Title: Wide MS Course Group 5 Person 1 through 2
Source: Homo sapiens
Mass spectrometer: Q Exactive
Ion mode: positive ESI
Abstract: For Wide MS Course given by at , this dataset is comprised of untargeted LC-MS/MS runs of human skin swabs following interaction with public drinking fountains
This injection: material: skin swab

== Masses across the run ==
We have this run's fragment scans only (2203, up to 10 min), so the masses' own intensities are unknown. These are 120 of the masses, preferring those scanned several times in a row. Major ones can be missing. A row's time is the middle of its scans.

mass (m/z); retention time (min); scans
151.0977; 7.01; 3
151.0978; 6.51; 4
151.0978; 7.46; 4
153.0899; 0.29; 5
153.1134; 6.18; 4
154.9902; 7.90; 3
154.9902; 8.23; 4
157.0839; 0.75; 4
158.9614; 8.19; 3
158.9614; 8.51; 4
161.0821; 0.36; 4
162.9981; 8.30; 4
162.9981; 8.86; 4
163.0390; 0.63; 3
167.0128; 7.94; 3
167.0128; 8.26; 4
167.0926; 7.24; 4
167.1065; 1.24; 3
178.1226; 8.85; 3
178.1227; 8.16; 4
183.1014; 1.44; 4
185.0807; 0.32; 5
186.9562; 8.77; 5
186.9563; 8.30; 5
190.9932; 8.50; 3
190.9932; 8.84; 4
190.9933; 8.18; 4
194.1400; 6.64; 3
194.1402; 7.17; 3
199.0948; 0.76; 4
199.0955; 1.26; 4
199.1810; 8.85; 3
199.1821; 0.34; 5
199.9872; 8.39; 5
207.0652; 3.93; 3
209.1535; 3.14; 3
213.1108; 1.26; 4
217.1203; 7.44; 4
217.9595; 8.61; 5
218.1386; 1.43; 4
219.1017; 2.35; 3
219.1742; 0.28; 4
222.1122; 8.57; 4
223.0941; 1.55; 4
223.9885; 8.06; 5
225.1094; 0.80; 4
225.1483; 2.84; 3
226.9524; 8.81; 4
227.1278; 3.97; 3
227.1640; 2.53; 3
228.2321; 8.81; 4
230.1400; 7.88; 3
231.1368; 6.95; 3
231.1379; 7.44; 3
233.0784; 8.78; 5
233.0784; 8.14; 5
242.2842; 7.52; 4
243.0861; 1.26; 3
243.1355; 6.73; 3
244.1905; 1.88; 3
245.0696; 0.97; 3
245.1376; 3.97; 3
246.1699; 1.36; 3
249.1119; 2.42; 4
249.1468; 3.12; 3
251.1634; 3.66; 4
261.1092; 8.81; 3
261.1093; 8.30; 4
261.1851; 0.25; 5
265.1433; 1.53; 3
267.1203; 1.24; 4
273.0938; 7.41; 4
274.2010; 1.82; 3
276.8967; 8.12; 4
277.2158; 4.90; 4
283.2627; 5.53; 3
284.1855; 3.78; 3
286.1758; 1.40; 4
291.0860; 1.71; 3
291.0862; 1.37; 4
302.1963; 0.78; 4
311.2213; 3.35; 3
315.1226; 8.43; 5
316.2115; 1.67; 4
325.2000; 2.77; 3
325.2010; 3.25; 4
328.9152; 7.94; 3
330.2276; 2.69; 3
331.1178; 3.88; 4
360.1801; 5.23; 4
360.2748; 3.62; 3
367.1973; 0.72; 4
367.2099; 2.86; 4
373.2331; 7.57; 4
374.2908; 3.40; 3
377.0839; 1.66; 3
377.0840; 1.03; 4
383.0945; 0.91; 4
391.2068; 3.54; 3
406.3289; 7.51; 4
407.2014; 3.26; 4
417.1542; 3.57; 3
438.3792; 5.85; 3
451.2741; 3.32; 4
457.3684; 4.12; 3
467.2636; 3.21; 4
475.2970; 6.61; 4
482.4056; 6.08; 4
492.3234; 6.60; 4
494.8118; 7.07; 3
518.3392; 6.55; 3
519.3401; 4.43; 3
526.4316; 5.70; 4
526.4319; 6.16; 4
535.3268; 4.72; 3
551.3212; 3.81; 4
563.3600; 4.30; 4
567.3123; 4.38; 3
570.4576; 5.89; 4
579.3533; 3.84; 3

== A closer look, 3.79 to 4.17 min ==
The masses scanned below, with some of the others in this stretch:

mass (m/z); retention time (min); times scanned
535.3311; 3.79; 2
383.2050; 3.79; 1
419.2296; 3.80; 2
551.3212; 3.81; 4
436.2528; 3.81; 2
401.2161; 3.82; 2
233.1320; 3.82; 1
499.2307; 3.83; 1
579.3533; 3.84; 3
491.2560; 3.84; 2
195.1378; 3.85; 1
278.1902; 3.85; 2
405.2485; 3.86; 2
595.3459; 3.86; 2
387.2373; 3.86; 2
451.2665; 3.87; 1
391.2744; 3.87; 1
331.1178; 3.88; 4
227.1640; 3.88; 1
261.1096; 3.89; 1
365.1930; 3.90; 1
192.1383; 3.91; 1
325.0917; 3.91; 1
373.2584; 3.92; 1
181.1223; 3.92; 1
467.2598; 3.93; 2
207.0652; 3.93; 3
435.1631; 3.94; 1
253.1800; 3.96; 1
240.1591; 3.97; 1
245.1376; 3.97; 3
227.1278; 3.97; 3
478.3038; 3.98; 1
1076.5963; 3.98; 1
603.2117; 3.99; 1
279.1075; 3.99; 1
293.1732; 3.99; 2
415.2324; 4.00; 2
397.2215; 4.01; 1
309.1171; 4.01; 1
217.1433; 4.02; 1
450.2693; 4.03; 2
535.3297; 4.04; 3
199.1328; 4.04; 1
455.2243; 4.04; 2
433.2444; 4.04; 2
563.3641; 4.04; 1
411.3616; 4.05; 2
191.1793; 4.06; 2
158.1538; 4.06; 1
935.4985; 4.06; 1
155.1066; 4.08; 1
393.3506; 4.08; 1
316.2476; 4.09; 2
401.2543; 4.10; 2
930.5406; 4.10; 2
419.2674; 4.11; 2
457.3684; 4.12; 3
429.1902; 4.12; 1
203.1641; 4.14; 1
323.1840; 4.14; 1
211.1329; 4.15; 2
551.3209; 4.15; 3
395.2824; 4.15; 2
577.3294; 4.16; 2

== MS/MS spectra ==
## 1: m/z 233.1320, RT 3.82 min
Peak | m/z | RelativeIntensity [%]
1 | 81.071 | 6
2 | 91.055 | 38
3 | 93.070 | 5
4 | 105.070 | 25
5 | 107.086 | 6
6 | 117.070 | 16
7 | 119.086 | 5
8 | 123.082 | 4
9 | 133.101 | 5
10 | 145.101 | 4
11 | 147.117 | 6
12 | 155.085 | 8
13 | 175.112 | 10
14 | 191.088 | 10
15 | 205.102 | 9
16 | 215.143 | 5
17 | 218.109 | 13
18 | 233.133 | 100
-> Ion formula C18H17+; adduct and structure open.
Assigned peaks: m/z 91.055 C7H7+; m/z 93.070 C7H9+; m/z 105.070 C8H9+; m/z 107.086 C8H11+; m/z 117.070 C9H9+; m/z 119.086 C9H11+; m/z 145.101 C11H13+; m/z 155.085 C12H11+; m/z 205.102 C16H13+; m/z 218.109 C17H14+•; m/z 233.133 C18H17+ (precursor)

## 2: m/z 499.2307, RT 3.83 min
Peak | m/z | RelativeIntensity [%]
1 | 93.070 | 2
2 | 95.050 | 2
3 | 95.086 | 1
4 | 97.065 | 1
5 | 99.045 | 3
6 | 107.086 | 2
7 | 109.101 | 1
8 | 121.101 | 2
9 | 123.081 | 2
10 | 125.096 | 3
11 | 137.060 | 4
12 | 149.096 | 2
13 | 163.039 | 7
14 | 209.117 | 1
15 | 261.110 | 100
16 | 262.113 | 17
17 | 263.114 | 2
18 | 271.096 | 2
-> Ranked ion formulas (unconfirmed): C21H40O11P+, score 0.35.

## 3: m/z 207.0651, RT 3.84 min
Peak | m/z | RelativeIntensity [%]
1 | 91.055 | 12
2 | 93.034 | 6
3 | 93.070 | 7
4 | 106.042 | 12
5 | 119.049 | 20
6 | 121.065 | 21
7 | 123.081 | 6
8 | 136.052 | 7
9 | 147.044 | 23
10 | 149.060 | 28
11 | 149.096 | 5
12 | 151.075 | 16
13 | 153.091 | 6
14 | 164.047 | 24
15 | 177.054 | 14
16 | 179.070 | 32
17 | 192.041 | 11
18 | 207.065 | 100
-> Ion formula C11H11O4+; adduct and structure open.
Assigned peaks: m/z 91.055 C7H7+; m/z 93.034 C6H5O+; m/z 93.070 C7H9+; m/z 106.042 C7H6O+•; m/z 119.049 C8H7O+; m/z 121.065 C8H9O+; m/z 136.052 C8H8O2+•; m/z 147.044 C9H7O2+; m/z 149.060 C9H9O2+; m/z 151.075 C9H11O2+; m/z 164.047 C9H8O3+•; m/z 177.054 C10H9O3+; m/z 179.070 C10H11O3+; m/z 192.041 C10H8O4+•; m/z 207.065 C11H11O4+ (precursor)

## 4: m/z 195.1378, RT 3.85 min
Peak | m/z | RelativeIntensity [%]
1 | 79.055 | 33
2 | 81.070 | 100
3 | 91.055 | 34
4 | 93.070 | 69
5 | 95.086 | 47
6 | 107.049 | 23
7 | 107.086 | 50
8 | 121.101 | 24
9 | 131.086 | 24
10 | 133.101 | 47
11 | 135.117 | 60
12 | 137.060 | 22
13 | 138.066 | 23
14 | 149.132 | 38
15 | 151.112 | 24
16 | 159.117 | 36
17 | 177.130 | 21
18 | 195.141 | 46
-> Ion formula C12H19O2+; adduct and structure open.
Assigned peaks: m/z 79.055 C6H7+; m/z 81.070 C6H9+; m/z 91.055 C7H7+; m/z 93.070 C7H9+; m/z 95.086 C7H11+; m/z 107.049 C7H7O+; m/z 107.086 C8H11+; m/z 131.086 C10H11+; m/z 135.117 C10H15+; m/z 137.060 C8H9O2+; m/z 149.132 C11H17+; m/z 151.112 C10H15O+; m/z 159.117 C12H15+

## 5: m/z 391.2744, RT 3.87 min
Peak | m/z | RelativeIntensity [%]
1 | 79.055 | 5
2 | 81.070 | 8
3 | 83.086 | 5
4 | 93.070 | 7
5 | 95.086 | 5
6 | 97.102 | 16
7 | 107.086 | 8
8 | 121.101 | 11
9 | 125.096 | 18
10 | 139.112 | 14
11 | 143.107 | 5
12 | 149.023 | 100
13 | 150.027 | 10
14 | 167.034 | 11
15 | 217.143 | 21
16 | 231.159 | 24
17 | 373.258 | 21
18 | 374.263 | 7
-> Fragments with one fitting formula: 143.107 C8H15O2+, 139.112 C9H15O+, 107.086 C8H11+, 97.102 C7H13+, 95.086 C7H11+, 93.070 C7H9+, 81.070 C6H9+.

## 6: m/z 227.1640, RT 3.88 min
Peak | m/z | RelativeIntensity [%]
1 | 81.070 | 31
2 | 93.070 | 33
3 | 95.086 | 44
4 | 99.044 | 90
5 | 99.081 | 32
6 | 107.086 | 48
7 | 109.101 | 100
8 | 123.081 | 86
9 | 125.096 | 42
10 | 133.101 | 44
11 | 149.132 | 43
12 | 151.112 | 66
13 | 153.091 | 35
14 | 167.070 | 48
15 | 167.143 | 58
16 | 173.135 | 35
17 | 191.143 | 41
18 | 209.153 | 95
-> Ion formula C13H23O3+; adduct and structure open.
Assigned peaks: m/z 81.070 C6H9+; m/z 93.070 C7H9+; m/z 95.086 C7H11+; m/z 99.044 C5H7O2+; m/z 99.081 C6H11O+; m/z 107.086 C8H11+; m/z 109.101 C8H13+; m/z 149.132 C11H17+; m/z 151.112 C10H15O+; m/z 153.091 C9H13O2+; m/z 167.143 C11H19O+; m/z 191.143 C13H19O+; m/z 209.153 C13H21O2+

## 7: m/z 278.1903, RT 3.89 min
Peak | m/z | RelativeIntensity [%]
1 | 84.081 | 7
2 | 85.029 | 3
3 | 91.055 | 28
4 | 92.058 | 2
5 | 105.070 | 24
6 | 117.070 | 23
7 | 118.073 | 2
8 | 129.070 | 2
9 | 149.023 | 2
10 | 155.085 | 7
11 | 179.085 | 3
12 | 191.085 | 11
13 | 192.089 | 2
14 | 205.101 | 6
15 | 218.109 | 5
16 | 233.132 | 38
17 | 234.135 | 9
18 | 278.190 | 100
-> Ion formula C20H24N+; adduct and structure open. Likely class: Dibenzocycloheptenes.
Assigned peaks: m/z 84.081 C5H10N+; m/z 91.055 C7H7+; m/z 105.070 C8H9+; m/z 117.070 C9H9+; m/z 129.070 C10H9+; m/z 155.085 C12H11+; m/z 179.085 C14H11+; m/z 191.085 C15H11+; m/z 205.101 C16H13+; m/z 218.109 C17H14+•; m/z 233.132 C18H17+; m/z 278.190 C20H24N+ (precursor)

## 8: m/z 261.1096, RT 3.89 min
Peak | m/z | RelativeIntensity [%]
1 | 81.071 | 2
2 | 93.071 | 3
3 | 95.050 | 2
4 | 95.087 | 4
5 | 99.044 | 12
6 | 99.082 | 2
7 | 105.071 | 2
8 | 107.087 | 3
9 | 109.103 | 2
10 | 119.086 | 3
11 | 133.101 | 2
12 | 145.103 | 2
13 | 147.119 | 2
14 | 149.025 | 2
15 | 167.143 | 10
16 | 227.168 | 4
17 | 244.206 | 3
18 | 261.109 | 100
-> Ion formula C13H18NaO4+; adduct and structure open. This ion alone may not settle the call.

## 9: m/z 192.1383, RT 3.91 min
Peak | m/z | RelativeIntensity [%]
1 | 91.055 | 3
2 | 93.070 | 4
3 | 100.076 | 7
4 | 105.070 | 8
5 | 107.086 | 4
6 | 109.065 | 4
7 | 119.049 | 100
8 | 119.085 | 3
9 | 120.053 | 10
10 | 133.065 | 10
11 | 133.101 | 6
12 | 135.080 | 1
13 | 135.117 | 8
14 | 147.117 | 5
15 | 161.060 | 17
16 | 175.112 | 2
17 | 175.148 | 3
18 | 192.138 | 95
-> Ion formula C12H18NO+; adduct and structure open.
Assigned peaks: m/z 100.076 C5H10NO+; m/z 105.070 C8H9+; m/z 119.049 C8H7O+; m/z 133.065 C9H9O+; m/z 135.117 C10H15+; m/z 147.117 C11H15+; m/z 192.138 C12H18NO+ (precursor)

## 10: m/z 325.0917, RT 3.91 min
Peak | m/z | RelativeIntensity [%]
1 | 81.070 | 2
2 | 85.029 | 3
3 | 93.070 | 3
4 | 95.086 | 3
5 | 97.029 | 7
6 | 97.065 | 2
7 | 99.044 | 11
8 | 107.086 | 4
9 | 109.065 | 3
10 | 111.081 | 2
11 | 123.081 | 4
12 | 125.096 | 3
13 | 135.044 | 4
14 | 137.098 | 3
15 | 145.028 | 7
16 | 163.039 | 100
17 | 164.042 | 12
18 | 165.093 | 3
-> Ion formula probably C15H17O8+.
Assigned peaks: m/z 97.029 C5H5O2+; m/z 99.044 C5H7O2+; m/z 135.044 C8H7O2+; m/z 145.028 C9H5O2+; m/z 163.039 C9H7O3+

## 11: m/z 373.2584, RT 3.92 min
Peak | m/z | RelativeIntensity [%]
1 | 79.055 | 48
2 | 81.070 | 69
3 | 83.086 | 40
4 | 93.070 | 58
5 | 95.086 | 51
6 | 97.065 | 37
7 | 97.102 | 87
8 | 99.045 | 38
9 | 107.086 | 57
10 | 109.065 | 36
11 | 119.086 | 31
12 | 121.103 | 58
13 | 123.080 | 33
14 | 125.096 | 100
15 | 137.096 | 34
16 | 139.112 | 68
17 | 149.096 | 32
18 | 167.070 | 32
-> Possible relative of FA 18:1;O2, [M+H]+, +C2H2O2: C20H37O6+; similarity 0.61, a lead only. Ranked ion formulas (unconfirmed): C20H37O6+, score 0.82. Top candidate: [M+H]+ of C20H36O6. Assuming C20H37O6+: fragment formulas: 167.070 C9H11O3+, 149.096 C10H13O+, 139.112 C9H15O+, 137.096 C9H13O+, 119.086 C9H11+, 109.065 C7H9O+, 107.086 C8H11+, 99.045 C5H7O2+, 97.102 C7H13+, 97.065 C6H9O+, 95.086 C7H11+, 93.070 C7H9+, 83.086 C6H11+, 81.070 C6H9+, 79.055 C6H7+.

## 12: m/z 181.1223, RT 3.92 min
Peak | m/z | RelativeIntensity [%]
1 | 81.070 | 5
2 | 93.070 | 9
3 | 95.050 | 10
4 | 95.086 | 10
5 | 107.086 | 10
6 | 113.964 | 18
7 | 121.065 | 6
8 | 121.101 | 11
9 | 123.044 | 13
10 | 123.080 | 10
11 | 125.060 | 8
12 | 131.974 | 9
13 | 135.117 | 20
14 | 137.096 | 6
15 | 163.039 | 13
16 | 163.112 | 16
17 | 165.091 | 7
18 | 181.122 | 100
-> Ion formula C11H17O2+; adduct and structure open.
Assigned peaks: m/z 81.070 C6H9+; m/z 93.070 C7H9+; m/z 95.050 C6H7O+; m/z 95.086 C7H11+; m/z 107.086 C8H11+; m/z 121.065 C8H9O+; m/z 123.044 C7H7O2+; m/z 125.060 C7H9O2+; m/z 135.117 C10H15+; m/z 137.096 C9H13O+; m/z 163.112 C11H15O+; m/z 165.091 C10H13O2+; m/z 181.122 C11H17O2+ (precursor)

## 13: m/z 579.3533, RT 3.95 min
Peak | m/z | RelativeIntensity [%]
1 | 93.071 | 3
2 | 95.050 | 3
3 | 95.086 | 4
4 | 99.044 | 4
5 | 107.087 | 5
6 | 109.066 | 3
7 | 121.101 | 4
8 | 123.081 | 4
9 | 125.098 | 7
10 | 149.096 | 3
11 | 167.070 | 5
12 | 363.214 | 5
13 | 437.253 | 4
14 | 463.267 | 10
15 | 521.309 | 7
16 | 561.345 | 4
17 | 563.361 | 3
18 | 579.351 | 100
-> Ion formula probably C32H51O9+.

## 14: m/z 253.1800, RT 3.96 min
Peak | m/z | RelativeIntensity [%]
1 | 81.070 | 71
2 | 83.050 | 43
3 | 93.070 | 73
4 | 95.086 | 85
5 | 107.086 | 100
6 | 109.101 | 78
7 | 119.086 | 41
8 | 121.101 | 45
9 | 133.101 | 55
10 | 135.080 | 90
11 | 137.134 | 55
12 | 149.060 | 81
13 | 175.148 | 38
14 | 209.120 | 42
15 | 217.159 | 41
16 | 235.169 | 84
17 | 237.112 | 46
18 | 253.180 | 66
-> Ion C15H25O3+, likely [M+H]+ of C15H24O3; structure open.
Assigned peaks: m/z 81.070 C6H9+; m/z 83.050 C5H7O+; m/z 93.070 C7H9+; m/z 95.086 C7H11+; m/z 107.086 C8H11+; m/z 109.101 C8H13+; m/z 119.086 C9H11+; m/z 175.148 C13H19+; m/z 217.159 C15H21O+; m/z 235.169 C15H23O2+; m/z 253.180 C15H25O3+ (precursor)

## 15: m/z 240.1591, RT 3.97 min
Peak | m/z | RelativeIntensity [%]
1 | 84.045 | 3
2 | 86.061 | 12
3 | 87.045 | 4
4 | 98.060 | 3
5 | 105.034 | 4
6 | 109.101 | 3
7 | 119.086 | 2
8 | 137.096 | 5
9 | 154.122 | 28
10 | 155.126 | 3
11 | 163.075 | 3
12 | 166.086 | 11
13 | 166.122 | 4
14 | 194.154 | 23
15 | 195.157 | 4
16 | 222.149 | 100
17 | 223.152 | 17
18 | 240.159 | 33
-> Ion C13H22NO3+, likely [M+H]+ of C13H21NO3; structure open.
Assigned peaks: m/z 86.061 C4H8NO+; m/z 105.034 C7H5O+; m/z 137.096 C9H13O+; m/z 154.122 C9H16NO+; m/z 166.086 C9H12NO2+; m/z 166.122 C10H16NO+; m/z 194.154 C12H20NO+; m/z 222.149 C13H20NO2+; m/z 240.159 C13H22NO3+ (precursor)

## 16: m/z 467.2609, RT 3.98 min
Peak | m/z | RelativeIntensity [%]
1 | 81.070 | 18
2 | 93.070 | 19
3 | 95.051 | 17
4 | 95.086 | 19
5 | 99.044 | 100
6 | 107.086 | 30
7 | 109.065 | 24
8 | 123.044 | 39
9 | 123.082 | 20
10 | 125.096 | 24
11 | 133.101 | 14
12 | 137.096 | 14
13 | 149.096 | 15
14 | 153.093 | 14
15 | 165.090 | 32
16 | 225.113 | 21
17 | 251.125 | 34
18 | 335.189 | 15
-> Fragments with one fitting formula: 149.096 C10H13O+, 137.096 C9H13O+, 109.065 C7H9O+, 107.086 C8H11+, 99.044 C5H7O2+, 95.086 C7H11+, 93.070 C7H9+, 81.070 C6H9+.

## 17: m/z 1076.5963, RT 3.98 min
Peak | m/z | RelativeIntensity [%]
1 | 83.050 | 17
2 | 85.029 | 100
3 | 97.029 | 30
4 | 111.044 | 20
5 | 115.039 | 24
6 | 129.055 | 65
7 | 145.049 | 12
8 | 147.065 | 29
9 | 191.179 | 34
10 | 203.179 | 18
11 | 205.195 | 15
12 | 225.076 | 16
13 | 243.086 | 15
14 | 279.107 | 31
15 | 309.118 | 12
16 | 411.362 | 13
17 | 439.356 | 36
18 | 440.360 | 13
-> Tentatively CC1OC(OC2C(OC3C(OC4CCC5(C)C(CCC6(C)C5CC=C5C7CC(C)(C)CCC7(C(=O)OC7OC(CO)C(O)C(O)C7O)CCC56C)C4(C)C)OCC(O)C3O)OC(CO)C(O)C2O)C(O)C(O)C1O or a related isomer (C53H86O21, [M+NH4]+). Likely class: Prenol lipids.
Assigned peaks: m/z 83.050 C5H7O+; m/z 85.029 C4H5O2+; m/z 97.029 C5H5O2+; m/z 111.044 C6H7O2+; m/z 115.039 C5H7O3+; m/z 129.055 C6H9O3+; m/z 145.049 C6H9O4+; m/z 147.065 C6H11O4+; m/z 191.179 C14H23+; m/z 203.179 C15H23+; m/z 205.195 C15H25+; m/z 225.076 C11H13O5+; m/z 243.086 C11H15O6+; m/z 279.107 C11H19O8+; m/z 309.118 C12H21O9+; m/z 411.362 C29H47O+; m/z 439.356 C30H47O2+

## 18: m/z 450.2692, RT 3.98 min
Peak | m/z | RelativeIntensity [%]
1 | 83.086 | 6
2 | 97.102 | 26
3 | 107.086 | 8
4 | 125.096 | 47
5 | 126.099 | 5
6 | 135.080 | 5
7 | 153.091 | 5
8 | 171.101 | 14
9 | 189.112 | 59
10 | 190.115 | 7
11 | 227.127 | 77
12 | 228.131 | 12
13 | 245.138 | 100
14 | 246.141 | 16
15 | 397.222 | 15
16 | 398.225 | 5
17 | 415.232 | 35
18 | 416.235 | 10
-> Ion formula probably C21H40NO9+.
Assigned peaks: m/z 83.086 C6H11+; m/z 97.102 C7H13+; m/z 107.086 C8H11+; m/z 153.091 C9H13O2+; m/z 171.101 C9H15O3+; m/z 189.112 C9H17O4+; m/z 227.127 C12H19O4+; m/z 245.138 C12H21O5+; m/z 397.222 C21H33O7+; m/z 415.232 C21H35O8+

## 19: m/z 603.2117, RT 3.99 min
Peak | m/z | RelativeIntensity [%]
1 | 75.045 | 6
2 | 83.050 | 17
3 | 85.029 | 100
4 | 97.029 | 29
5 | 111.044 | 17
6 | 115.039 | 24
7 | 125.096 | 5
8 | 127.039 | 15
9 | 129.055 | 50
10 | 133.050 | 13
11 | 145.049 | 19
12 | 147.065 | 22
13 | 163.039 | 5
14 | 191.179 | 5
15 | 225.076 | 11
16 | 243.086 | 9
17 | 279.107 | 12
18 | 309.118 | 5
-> Ion formula C23H39O18+; adduct and structure open.
Assigned peaks: m/z 75.045 C3H7O2+; m/z 83.050 C5H7O+; m/z 85.029 C4H5O2+; m/z 97.029 C5H5O2+; m/z 111.044 C6H7O2+; m/z 115.039 C5H7O3+; m/z 127.039 C6H7O3+; m/z 129.055 C6H9O3+; m/z 133.050 C5H9O4+; m/z 145.049 C6H9O4+; m/z 147.065 C6H11O4+; m/z 163.039 C9H7O3+; m/z 191.179 C14H23+; m/z 225.076 C11H13O5+; m/z 243.086 C11H15O6+; m/z 279.107 C11H19O8+; m/z 309.118 C12H21O9+

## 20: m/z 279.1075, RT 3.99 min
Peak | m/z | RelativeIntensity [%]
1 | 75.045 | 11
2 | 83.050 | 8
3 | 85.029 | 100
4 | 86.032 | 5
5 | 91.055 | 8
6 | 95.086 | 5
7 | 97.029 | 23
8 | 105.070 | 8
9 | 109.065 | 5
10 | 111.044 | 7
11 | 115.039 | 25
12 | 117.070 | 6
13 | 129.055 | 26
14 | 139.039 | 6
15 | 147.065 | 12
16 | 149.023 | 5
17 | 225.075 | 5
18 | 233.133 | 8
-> Ion formula C11H19O8+; adduct and structure open.
Assigned peaks: m/z 75.045 C3H7O2+; m/z 83.050 C5H7O+; m/z 85.029 C4H5O2+; m/z 91.055 C7H7+; m/z 95.086 C7H11+; m/z 97.029 C5H5O2+; m/z 105.070 C8H9+; m/z 109.065 C7H9O+; m/z 111.044 C6H7O2+; m/z 115.039 C5H7O3+; m/z 117.070 C9H9+; m/z 129.055 C6H9O3+; m/z 139.039 C7H7O3+; m/z 147.065 C6H11O4+; m/z 149.023 C8H5O3+; m/z 225.075 C11H13O5+

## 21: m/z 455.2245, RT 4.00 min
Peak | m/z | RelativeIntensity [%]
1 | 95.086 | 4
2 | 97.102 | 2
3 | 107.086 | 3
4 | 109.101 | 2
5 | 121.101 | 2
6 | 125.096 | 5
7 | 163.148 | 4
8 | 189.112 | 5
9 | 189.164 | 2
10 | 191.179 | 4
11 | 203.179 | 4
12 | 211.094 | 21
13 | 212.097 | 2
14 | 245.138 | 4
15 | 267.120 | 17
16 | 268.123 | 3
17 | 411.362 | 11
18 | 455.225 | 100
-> Ion formula probably C21H36NaO9+.
Assigned peaks: m/z 95.086 C7H11+; m/z 97.102 C7H13+; m/z 107.086 C8H11+; m/z 109.101 C8H13+; m/z 163.148 C12H19+; m/z 189.112 C9H17O4+; m/z 189.164 C14H21+; m/z 191.179 C14H23+; m/z 203.179 C15H23+; m/z 211.094 C9H16NaO4+; m/z 245.138 C12H21O5+; m/z 267.120 C12H20NaO5+; m/z 455.225 C21H36NaO9+ (precursor)

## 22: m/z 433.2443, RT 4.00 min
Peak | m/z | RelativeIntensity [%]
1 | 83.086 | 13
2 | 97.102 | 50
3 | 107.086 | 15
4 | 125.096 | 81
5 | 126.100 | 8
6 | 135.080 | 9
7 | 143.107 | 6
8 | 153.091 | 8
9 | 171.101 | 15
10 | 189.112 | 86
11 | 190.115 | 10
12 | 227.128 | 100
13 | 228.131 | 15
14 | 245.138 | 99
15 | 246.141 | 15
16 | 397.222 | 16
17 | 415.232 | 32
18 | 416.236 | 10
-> Ion formula probably C21H37O9+.
Assigned peaks: m/z 83.086 C6H11+; m/z 97.102 C7H13+; m/z 107.086 C8H11+; m/z 143.107 C8H15O2+; m/z 153.091 C9H13O2+; m/z 171.101 C9H15O3+; m/z 189.112 C9H17O4+; m/z 227.128 C12H19O4+; m/z 245.138 C12H21O5+; m/z 397.222 C21H33O7+; m/z 415.232 C21H35O8+

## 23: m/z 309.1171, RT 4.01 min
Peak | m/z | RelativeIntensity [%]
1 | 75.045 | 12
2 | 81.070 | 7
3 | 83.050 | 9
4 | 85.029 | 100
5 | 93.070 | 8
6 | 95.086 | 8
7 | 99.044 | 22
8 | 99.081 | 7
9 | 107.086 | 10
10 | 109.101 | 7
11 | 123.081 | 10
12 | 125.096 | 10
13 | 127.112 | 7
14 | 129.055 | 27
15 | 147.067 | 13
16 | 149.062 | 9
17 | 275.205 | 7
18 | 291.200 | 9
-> Ion formula probably C12H21O9+.
Ranked candidates for C12H22O10 [M+H-H2O]+: Neohesperidose, CC1OC(OC2C(O)OC(CO)C(O)C2O)C(O)C(O)C1O: 0.33; something else: 0.67
Assigned peaks: m/z 75.045 C3H7O2+; m/z 81.070 C6H9+; m/z 83.050 C5H7O+; m/z 85.029 C4H5O2+; m/z 93.070 C7H9+; m/z 95.086 C7H11+; m/z 99.044 C5H7O2+; m/z 99.081 C6H11O+; m/z 107.086 C8H11+; m/z 109.101 C8H13+; m/z 127.112 C8H15O+; m/z 129.055 C6H9O3+

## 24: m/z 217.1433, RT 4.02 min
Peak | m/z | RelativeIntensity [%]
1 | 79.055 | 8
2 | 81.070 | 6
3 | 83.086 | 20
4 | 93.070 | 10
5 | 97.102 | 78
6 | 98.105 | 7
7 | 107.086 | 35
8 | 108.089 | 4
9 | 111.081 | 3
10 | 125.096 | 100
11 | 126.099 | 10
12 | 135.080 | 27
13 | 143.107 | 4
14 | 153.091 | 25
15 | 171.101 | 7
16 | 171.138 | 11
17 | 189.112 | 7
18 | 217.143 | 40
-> Ion formula C11H21O4+; adduct and structure open.
Assigned peaks: m/z 79.055 C6H7+; m/z 81.070 C6H9+; m/z 83.086 C6H11+; m/z 93.070 C7H9+; m/z 97.102 C7H13+; m/z 107.086 C8H11+; m/z 143.107 C8H15O2+; m/z 153.091 C9H13O2+; m/z 171.101 C9H15O3+; m/z 171.138 C10H19O2+; m/z 189.112 C9H17O4+; m/z 217.143 C11H21O4+ (precursor)

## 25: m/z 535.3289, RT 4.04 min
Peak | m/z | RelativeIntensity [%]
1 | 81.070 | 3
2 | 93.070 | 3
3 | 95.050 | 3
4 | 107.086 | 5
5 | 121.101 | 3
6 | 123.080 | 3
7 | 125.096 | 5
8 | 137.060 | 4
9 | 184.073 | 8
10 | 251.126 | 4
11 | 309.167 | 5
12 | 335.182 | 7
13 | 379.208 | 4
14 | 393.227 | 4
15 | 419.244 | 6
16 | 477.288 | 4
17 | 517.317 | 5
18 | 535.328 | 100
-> Neutral losses: H2O to 517.317. Fragments with one fitting formula: 107.086 C8H11+, 95.050 C6H7O+, 93.070 C7H9+, 81.070 C6H9+.

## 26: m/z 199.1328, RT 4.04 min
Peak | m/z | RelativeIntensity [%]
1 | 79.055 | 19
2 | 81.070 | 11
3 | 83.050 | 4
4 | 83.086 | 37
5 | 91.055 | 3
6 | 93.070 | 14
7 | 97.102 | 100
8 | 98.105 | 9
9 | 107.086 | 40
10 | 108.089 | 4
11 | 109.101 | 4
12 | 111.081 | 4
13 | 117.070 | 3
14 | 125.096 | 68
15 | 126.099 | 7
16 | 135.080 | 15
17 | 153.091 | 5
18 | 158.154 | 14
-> Ion formula C11H19O3+; adduct and structure open.
Ranked candidates for C11H20O4 [M+H-H2O]+: azelaic acid monoethyl ester, CCOC(=O)CCCCCCCC(=O)O: 0.30; something else: 0.70
Assigned peaks: m/z 79.055 C6H7+; m/z 81.070 C6H9+; m/z 83.086 C6H11+; m/z 93.070 C7H9+; m/z 97.102 C7H13+; m/z 107.086 C8H11+; m/z 109.101 C8H13+; m/z 153.091 C9H13O2+

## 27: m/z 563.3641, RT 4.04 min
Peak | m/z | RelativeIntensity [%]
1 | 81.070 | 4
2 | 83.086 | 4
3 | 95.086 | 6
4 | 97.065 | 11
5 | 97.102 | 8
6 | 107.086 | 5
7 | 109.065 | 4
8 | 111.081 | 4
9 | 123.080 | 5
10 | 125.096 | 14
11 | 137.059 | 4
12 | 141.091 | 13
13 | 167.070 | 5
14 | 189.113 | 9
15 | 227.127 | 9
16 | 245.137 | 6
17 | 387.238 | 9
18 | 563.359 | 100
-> Fragments with one fitting formula: 141.091 C8H13O2+, 111.081 C7H11O+, 109.065 C7H9O+, 107.086 C8H11+, 97.102 C7H13+, 97.065 C6H9O+, 95.086 C7H11+, 83.086 C6H11+, 81.070 C6H9+.

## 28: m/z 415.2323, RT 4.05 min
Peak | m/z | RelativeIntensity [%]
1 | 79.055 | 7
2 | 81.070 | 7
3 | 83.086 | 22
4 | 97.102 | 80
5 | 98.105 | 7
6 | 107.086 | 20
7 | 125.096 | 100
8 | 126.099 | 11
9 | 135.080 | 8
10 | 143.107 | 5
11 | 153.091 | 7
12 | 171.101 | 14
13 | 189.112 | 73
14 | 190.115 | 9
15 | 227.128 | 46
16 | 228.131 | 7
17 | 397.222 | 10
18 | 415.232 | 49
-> Ion formula C21H35O8+; adduct and structure open.
Assigned peaks: m/z 79.055 C6H7+; m/z 81.070 C6H9+; m/z 83.086 C6H11+; m/z 97.102 C7H13+; m/z 107.086 C8H11+; m/z 143.107 C8H15O2+; m/z 153.091 C9H13O2+; m/z 171.101 C9H15O3+; m/z 189.112 C9H17O4+; m/z 227.128 C12H19O4+; m/z 397.222 C21H33O7+; m/z 415.232 C21H35O8+ (precursor)

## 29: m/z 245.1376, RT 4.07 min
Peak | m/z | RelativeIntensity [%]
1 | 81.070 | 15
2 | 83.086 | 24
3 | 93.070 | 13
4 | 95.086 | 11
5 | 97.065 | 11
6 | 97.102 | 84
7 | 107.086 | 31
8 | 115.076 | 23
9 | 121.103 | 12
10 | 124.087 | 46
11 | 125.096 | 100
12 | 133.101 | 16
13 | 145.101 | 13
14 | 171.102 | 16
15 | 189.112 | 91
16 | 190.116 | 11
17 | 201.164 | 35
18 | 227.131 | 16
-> Ranked ion formulas (unconfirmed): C12H21O5+, score 0.40. Neutral losses: C6H10O5 to 83.086. Fragments with one fitting formula: 171.102 C9H15O3+, 145.101 C11H13+, 124.087 C6H10N3+, 115.076 C6H11O2+, 107.086 C8H11+, 97.102 C7H13+, 97.065 C6H9O+, 95.086 C7H11+, 93.070 C7H9+, 83.086 C6H11+, 81.070 C6H9+.

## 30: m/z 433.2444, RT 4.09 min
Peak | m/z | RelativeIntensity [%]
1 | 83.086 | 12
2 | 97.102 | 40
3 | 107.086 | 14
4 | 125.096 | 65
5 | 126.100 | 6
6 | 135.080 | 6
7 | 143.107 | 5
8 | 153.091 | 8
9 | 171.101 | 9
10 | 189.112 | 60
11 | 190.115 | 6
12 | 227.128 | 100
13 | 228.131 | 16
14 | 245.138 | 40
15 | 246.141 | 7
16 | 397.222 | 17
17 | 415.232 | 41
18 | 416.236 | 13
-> Reads as magnesium adduct ion (MgC18H39N3O5S+).

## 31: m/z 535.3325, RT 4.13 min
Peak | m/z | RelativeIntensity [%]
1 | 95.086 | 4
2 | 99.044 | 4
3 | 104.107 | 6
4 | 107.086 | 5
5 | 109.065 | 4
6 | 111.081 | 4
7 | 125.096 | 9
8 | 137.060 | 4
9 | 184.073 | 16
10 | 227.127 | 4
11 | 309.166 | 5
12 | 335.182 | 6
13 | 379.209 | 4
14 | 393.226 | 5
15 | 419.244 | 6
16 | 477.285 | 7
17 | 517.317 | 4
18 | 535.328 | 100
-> Fragments with one fitting formula: 111.081 C7H11O+, 109.065 C7H9O+, 107.086 C8H11+, 104.107 C5H14NO+, 99.044 C5H7O2+, 95.086 C7H11+.

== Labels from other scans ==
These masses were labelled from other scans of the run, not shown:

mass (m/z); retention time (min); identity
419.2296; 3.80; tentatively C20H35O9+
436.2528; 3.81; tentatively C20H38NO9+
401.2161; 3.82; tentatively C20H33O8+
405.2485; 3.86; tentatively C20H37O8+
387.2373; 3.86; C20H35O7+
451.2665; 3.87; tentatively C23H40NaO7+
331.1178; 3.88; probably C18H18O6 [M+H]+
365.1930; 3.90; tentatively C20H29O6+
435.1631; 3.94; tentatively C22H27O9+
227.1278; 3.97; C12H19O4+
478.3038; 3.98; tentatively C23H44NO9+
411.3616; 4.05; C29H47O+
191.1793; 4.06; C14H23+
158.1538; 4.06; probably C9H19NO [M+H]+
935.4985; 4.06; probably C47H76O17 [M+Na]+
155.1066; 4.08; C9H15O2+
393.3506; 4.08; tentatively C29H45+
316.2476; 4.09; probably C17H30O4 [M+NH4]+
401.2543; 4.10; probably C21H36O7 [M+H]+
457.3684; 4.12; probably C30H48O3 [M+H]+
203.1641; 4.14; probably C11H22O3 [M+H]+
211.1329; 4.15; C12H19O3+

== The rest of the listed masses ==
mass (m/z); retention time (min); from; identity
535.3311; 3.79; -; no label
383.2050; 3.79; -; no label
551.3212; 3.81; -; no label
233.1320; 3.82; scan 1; C18H17+
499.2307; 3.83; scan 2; no label
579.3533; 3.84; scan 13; tentatively C32H51O9+
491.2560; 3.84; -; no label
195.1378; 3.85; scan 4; C12H19O2+
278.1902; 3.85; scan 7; C20H24N+
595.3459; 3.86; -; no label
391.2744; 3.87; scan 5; no label
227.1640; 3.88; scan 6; C13H23O3+
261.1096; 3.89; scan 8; probably C13H18NaO4+
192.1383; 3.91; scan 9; C12H18NO+
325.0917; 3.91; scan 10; tentatively C15H17O8+
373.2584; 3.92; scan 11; no label
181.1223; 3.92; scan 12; C11H17O2+
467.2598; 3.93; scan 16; no label
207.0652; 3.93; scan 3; C11H11O4+
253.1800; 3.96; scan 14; probably C15H24O3 [M+H]+
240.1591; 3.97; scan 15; probably C13H21NO3 [M+H]+
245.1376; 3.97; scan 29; no label
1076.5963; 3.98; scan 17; tentatively CC1OC(OC2C(OC3C(OC4CCC5(C)C(CCC6(C)C5CC=C5C7CC(C)(C)CCC7(C(=O)OC7OC(CO)C(O)C(O)C7O)CCC56C)C4(C)C)OCC(O)C3O)OC(CO)C(O)C2O)C(O)C(O)C1O or an isomer, C53H86O21 [M+NH4]+
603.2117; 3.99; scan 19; C23H39O18+
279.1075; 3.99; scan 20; C11H19O8+
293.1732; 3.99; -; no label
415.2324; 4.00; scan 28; C21H35O8+
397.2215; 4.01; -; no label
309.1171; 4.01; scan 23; tentatively C12H21O9+
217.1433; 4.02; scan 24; C11H21O4+
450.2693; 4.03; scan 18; tentatively C21H40NO9+
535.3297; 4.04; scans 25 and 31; no label
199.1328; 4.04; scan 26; C11H19O3+
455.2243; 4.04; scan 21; tentatively C21H36NaO9+
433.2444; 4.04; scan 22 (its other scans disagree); tentatively C21H37O9+
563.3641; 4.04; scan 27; no label
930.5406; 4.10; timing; probably [M+NH4]+ of the molecule that gives 935.4985 (C47H76O17)
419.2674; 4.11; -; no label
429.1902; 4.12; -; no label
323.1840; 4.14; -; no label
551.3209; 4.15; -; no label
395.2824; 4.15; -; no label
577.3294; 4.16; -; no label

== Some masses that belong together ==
- At 4.06 min, 2 masses probably come from one molecule, C47H76O17: 935.4985 [M+Na]+ and 930.5406 [M+NH4]+.